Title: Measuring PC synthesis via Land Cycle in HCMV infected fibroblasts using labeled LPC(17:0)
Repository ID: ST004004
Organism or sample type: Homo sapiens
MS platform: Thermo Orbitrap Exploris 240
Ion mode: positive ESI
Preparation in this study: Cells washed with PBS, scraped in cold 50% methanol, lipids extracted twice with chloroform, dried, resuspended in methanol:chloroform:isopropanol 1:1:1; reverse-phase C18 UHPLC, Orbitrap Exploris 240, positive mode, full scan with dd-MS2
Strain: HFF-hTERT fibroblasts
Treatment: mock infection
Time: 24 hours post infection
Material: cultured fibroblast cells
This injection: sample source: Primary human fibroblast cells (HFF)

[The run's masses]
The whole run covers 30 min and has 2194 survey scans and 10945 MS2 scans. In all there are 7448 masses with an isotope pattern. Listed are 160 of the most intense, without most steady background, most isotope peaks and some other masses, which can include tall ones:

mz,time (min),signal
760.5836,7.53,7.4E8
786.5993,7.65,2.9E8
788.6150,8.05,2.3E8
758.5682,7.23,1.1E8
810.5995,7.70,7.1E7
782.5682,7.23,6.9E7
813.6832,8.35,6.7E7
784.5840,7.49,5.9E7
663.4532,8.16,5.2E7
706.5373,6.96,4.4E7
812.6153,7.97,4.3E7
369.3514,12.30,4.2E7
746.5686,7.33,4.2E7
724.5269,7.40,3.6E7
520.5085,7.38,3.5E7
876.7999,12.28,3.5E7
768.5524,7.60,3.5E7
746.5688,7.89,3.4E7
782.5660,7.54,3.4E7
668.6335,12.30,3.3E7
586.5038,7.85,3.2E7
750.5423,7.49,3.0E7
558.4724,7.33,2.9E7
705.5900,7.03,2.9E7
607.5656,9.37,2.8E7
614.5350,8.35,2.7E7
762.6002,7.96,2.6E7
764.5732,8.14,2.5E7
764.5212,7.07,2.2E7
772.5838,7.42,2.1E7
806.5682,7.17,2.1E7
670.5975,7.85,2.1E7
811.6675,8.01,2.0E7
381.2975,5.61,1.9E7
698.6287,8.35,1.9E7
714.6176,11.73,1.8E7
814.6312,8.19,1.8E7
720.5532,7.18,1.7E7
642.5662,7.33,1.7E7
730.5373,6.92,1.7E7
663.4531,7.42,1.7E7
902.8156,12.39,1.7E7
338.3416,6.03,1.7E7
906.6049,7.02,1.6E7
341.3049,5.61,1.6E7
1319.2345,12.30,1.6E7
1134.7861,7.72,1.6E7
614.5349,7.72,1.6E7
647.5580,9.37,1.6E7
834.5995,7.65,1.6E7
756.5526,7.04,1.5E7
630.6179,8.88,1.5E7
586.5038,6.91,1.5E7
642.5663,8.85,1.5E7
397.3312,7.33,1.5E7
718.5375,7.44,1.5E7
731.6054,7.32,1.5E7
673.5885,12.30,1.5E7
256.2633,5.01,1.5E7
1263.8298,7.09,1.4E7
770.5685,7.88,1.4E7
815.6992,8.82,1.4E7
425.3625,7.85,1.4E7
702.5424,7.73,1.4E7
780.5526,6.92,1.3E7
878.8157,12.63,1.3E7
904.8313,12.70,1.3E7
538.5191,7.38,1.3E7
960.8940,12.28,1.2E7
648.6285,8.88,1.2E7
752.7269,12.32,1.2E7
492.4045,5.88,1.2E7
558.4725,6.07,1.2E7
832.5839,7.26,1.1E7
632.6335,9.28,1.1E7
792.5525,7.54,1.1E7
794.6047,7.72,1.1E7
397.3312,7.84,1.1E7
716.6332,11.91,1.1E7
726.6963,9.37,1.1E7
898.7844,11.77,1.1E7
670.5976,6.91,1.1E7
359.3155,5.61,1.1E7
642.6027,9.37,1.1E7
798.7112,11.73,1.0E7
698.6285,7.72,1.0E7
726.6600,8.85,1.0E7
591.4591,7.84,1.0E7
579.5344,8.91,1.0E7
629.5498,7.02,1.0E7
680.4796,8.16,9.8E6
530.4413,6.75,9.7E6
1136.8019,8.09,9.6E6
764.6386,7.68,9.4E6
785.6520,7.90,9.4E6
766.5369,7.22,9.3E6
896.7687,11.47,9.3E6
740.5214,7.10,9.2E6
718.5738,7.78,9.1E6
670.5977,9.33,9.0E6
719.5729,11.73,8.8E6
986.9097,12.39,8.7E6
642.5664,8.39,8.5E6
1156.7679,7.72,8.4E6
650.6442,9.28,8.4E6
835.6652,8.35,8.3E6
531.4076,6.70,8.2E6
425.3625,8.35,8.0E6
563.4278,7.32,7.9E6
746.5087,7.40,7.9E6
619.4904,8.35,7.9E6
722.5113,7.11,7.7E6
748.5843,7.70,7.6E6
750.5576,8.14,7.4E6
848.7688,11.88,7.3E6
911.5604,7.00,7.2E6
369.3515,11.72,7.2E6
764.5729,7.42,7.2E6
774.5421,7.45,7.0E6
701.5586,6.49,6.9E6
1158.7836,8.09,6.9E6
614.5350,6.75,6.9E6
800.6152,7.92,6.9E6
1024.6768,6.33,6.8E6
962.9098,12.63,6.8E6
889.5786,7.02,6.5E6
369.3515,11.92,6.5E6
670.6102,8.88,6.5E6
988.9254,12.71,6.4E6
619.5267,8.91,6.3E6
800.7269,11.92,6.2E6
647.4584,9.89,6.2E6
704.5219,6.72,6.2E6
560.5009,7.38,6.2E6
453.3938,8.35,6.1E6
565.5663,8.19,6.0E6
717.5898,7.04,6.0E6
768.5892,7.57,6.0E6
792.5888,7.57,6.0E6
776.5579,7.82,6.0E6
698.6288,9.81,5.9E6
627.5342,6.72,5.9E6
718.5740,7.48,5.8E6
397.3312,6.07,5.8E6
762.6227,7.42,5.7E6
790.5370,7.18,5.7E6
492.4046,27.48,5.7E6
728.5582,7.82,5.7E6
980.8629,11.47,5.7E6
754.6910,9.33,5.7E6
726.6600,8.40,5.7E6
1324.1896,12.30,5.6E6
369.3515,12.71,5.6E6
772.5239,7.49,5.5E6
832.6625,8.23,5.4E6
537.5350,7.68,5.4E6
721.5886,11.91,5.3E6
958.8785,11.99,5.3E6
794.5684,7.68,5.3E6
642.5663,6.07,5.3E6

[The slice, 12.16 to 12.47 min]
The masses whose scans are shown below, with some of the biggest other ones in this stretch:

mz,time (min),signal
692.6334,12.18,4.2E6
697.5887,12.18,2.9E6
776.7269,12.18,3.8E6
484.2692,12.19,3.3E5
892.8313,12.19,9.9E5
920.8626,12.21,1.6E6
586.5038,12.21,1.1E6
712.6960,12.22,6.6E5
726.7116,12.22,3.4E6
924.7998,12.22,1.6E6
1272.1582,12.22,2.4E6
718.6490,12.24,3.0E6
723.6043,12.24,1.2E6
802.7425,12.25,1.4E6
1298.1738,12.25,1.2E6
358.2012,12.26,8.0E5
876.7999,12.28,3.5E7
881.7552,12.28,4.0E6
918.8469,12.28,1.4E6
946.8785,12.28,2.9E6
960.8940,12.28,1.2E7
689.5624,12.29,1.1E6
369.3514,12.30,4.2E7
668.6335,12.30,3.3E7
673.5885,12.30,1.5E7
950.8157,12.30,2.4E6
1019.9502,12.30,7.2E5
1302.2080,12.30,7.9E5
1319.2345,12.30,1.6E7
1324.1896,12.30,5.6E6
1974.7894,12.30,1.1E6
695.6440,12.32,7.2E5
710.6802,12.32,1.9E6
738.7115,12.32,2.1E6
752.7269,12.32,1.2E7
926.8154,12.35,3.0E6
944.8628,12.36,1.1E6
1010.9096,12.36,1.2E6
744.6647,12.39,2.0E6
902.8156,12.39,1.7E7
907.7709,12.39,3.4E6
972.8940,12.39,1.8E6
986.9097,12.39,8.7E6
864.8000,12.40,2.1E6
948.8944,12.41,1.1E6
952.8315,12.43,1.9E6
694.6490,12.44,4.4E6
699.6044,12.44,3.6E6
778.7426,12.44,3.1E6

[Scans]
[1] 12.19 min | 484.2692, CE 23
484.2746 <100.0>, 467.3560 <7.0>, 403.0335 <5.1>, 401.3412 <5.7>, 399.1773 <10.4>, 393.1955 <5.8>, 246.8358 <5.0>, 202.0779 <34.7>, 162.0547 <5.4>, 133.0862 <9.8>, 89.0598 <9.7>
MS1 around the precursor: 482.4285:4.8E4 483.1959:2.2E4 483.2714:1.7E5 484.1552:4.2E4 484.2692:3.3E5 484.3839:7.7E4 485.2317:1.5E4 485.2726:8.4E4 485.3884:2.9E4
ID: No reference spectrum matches. Ranked ion formulas (unconfirmed): C28H38NO6+, score 0.55.

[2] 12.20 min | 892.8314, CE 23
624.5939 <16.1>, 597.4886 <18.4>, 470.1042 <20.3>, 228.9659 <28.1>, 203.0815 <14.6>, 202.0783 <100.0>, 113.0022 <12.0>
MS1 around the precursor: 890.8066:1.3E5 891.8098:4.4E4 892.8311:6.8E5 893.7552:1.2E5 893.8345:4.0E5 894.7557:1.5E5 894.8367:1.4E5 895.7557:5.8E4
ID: Best ion formula, uncertain: C56H110NO6+.

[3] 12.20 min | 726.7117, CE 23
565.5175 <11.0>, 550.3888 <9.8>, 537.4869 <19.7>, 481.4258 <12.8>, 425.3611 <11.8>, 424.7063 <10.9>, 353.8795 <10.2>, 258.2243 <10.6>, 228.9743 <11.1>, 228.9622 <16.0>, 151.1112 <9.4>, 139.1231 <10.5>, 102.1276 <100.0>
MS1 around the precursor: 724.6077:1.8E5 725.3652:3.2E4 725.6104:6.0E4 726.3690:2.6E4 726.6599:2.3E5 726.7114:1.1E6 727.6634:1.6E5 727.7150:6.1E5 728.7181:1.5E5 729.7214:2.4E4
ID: Best ion formula, uncertain: C49H92NO2+.

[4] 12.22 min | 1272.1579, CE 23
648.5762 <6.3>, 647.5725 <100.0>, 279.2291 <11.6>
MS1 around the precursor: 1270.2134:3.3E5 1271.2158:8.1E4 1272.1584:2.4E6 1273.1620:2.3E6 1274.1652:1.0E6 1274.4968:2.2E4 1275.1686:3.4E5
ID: Best ion formula, uncertain: C86H152NaO4+. Much of the strong signal is not assigned to this ion.

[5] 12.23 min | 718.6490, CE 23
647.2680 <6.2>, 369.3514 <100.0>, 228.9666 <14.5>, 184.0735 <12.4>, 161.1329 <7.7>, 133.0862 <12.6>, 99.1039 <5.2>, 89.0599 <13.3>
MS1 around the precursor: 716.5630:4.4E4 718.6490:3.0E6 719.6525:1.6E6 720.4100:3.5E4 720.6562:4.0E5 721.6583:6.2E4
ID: Fragments are those of a cholesteryl ester. Mass fits CE 22:4, C49H80O2, as [M+NH4]+. Double-bond position and branching are not determined.
Assigned peaks:
- 161.1329: C12H17+
- 369.3514: C27H45+

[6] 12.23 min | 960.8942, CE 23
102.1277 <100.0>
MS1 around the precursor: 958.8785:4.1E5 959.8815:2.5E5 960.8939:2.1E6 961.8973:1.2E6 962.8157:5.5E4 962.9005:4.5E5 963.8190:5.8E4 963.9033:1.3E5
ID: Best ion formula, uncertain: C61H118NO6+. Estimated probability 0.72.

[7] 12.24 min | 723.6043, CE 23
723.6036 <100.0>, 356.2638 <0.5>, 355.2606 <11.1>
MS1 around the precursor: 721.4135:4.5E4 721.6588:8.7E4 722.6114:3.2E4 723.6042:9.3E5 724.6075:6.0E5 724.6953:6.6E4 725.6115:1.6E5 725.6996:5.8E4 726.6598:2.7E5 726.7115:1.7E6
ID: Comes out with scan 5, and the two masses fit one molecule, C49H80O2, as [M+NH4]+ there and [M+Na]+ here. Probably CE 22:4, C49H80O2, as [M+Na]+. This ion alone may not settle the call. Estimated probability 0.71.
Assigned peaks:
- 355.2606: C22H36NaO2+
- 723.6036: precursor

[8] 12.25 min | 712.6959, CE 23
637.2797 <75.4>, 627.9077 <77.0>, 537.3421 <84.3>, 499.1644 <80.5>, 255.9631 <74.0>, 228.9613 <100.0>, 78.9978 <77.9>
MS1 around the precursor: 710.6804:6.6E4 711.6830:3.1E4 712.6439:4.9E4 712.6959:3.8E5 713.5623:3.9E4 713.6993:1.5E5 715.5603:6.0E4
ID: Best ion formula, uncertain: C48H90NO2+. This scan alone may not settle the call. Much of the strong signal is not assigned to this ion.

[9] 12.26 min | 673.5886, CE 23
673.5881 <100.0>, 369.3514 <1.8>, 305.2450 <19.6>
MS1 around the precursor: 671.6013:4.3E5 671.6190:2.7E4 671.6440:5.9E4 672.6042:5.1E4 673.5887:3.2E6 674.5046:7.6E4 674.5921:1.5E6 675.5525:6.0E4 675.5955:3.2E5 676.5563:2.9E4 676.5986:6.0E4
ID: Ion C45H78NaO2+, likely [M+Na]+ of C45H78O2; structure open. Estimated probability 0.76. Class: Steroids and steroid derivatives. This scan alone may not settle the call.
Assigned peaks:
- 305.2450: C18H34NaO2+
- 369.3514: C27H45+
- 673.5881: precursor

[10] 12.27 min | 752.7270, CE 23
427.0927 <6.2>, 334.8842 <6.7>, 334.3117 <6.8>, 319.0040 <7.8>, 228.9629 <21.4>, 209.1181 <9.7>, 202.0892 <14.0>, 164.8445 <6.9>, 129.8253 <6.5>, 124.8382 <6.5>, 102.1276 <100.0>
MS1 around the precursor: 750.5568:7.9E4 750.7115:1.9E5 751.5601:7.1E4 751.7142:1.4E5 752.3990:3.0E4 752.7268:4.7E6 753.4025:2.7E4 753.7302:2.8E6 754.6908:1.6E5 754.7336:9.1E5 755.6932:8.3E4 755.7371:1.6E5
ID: Best ion formula, uncertain: C51H94NO2+. This scan alone may not settle the call. Estimated probability 0.75.

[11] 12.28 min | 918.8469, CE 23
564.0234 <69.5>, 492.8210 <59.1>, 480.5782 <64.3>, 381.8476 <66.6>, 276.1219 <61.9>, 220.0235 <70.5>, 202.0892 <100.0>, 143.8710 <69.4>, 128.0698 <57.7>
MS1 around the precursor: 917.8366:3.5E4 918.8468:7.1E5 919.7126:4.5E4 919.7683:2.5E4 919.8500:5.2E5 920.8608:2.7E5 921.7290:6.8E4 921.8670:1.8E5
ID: Best ion formula, uncertain: C58H112NO6+. Much of the strong signal is not assigned to this ion.

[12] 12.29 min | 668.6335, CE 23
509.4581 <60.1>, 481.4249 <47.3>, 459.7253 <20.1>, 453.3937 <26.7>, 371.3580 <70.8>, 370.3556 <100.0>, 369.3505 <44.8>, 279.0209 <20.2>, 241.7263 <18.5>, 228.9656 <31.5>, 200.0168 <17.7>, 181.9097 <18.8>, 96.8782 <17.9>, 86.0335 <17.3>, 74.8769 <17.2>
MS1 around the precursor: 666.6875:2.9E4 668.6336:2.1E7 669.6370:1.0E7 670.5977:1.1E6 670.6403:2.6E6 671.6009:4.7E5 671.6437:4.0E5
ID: Elutes with scan 9, and the two masses fit one molecule, C45H78O2, as [M+Na]+ there and [M+NH4]+ here. The ion is then C45H82NO2+.

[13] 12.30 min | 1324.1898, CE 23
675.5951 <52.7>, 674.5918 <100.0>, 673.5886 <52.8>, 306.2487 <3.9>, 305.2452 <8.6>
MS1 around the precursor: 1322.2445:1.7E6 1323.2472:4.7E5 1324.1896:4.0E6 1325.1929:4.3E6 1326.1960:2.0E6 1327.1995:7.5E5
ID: Comes out with scan 9, and the two masses fit one molecule, C45H78O2, as [M+Na]+ there and [2M+Na]+ here. The ion is then C90H156NaO4+.

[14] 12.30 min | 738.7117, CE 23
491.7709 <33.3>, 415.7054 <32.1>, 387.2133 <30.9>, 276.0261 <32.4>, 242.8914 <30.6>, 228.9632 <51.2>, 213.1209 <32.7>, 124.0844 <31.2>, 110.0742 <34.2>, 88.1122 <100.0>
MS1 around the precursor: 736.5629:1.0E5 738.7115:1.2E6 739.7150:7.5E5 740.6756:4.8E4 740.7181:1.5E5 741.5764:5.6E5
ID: Best ion formula, uncertain: C50H92NO2+. Much of the strong signal is not assigned to this ion.

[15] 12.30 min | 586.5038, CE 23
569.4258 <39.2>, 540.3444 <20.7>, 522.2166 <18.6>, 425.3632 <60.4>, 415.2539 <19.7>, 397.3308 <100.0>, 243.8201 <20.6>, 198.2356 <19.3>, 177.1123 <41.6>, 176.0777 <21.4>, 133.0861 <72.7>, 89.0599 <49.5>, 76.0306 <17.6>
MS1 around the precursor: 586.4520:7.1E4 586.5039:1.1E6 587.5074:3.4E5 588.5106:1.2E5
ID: Best ion formula, uncertain: C34H68NO6+.
Assigned peaks:
- 76.0306: C6H4+•
- 397.3308: C24H45O4+ loss of C10H23NO2
- 425.3632: C26H49O4+ loss of C8H19NO2

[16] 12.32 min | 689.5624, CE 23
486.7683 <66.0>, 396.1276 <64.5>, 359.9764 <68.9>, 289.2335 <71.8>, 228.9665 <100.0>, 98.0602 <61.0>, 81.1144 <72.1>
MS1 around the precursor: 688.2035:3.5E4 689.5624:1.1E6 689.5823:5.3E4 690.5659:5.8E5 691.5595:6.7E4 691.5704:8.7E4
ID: Appears at about the same time as scan 9, and the two masses fit one molecule, C45H78O2, as [M+Na]+ there and [M+K]+ here. The ion is then C45H78KO2+.

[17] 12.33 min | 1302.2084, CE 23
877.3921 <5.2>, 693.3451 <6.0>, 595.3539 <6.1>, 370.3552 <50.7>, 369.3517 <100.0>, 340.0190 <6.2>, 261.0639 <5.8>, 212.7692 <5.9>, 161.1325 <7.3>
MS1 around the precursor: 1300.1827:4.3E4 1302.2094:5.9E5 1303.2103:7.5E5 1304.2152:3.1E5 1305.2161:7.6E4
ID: [2M+H]+ of CE 18:1, C45H78O2. This ion alone may not settle the call. Estimated probability 0.93.
Assigned peaks:
- 161.1325: C12H17+
- 369.3517: C27H45+

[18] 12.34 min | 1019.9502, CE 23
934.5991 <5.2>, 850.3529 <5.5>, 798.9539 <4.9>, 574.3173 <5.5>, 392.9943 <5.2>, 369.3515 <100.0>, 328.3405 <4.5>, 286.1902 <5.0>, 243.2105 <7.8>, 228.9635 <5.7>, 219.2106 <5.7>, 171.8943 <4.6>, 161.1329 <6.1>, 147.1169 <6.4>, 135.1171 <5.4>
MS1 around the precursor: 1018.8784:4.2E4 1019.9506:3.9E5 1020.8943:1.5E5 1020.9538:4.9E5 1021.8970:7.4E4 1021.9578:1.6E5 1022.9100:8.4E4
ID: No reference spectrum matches. No formula scored well.

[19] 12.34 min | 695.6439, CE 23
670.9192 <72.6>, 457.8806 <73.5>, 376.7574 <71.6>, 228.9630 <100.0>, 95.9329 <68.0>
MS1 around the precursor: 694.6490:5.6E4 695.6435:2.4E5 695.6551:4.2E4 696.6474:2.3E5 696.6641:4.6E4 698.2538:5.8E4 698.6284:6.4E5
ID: Reads as inorganic or metal-containing ion. Estimated probability 0.65.

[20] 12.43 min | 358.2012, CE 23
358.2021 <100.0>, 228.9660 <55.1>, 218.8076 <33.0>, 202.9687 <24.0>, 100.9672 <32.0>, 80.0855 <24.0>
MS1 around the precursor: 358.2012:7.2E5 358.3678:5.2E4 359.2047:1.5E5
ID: Best ion formula, uncertain: C21H28NO4+. This scan alone may not settle the call.

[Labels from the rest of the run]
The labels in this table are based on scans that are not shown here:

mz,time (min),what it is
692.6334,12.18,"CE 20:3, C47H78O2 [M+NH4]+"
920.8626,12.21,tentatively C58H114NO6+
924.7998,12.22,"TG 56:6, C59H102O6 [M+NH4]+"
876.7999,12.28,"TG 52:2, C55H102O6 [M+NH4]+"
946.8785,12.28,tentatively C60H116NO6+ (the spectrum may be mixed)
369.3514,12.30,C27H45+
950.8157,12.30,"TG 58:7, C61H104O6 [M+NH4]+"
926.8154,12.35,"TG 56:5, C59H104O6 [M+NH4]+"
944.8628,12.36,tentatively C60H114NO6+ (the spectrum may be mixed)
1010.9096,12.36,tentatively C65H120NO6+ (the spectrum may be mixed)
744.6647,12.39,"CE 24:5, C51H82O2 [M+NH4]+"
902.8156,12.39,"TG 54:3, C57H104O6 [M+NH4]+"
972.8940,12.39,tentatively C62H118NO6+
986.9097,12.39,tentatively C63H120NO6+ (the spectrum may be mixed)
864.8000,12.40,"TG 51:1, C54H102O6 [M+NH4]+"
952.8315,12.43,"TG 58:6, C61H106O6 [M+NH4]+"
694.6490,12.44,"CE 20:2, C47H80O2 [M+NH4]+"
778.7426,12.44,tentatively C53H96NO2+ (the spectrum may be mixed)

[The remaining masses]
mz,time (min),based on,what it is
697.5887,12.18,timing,probably [M+Na]+ of the molecule that gives 692.6334 (CE 20:3)
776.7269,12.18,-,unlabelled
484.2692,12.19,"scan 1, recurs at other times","unlabelled (perhaps background, or a peak's tail)"
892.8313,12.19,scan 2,tentatively C56H110NO6+
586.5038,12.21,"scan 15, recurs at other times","tentatively C34H68NO6+ (perhaps background, or a peak's tail)"
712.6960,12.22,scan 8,tentatively C48H90NO2+ (the spectrum may be mixed)
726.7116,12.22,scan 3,tentatively C49H92NO2+
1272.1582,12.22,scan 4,tentatively C86H152NaO4+ (the spectrum may be mixed)
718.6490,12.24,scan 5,"CE 22:4, C49H80O2 [M+NH4]+"
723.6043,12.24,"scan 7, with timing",probably [M+Na]+ of the molecule that gives 718.6490 (CE 22:4)
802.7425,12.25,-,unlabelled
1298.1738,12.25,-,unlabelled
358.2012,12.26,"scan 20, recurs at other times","tentatively C21H28NO4+ (perhaps background, or a peak's tail)"
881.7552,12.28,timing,probably [M+Na]+ of the molecule that gives 876.7999 (TG 52:2)
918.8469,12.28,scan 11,tentatively C58H112NO6+ (the spectrum may be mixed)
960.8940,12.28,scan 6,tentatively C61H118NO6+
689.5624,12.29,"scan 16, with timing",probably [M+K]+ of the molecule that gives 673.5885 (C45H78O2)
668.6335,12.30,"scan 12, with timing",probably [M+NH4]+ of the molecule that gives 1302.2080 (likely CE 18:1)
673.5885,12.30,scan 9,probably C45H78O2 [M+Na]+
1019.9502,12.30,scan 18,unlabelled
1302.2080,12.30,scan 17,"likely CE 18:1, C45H78O2 [2M+H]+"
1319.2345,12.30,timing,probably [2M+NH4]+ of the molecule that gives 1302.2080 (likely CE 18:1)
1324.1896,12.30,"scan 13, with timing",probably [2M+Na]+ of the molecule that gives 1302.2080 (likely CE 18:1)
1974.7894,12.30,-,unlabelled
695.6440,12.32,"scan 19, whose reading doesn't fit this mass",unlabelled
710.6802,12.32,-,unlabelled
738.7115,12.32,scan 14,tentatively C50H92NO2+ (the spectrum may be mixed)
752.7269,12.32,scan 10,tentatively C51H94NO2+
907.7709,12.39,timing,probably [M+Na]+ of the molecule that gives 902.8156 (TG 54:3)
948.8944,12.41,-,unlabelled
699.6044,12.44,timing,probably [M+Na]+ of the molecule that gives 694.6490 (CE 20:2)

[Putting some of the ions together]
- At 12.18 min, 2 masses probably come from one molecule, CE 20:3 (C47H78O2): 692.6334 [M+NH4]+ and 697.5887 [M+Na]+.
- At 12.24 min, 2 masses probably come from one molecule, CE 22:4 (C49H80O2): 718.6490 [M+NH4]+ and 723.6043 [M+Na]+.
- At 12.28 min, 2 masses probably come from one molecule, TG 52:2 (C55H102O6): 876.7999 [M+NH4]+ and 881.7552 [M+Na]+.
- At 12.30 min, 4 masses probably come from one molecule, likely CE 18:1 (C45H78O2): 1302.2080 [2M+H]+, 668.6335 [M+NH4]+, 1324.1896 [2M+Na]+ and 1319.2345 [2M+NH4]+.
- At 12.30 min, 2 masses probably come from one molecule, C45H78O2: 673.5885 [M+Na]+ and 689.5624 [M+K]+.
- At 12.39 min, 2 masses probably come from one molecule, TG 54:3 (C57H104O6): 902.8156 [M+NH4]+ and 907.7709 [M+Na]+.
- At 12.44 min, 2 masses probably come from one molecule, CE 20:2 (C47H80O2): 694.6490 [M+NH4]+ and 699.6044 [M+Na]+.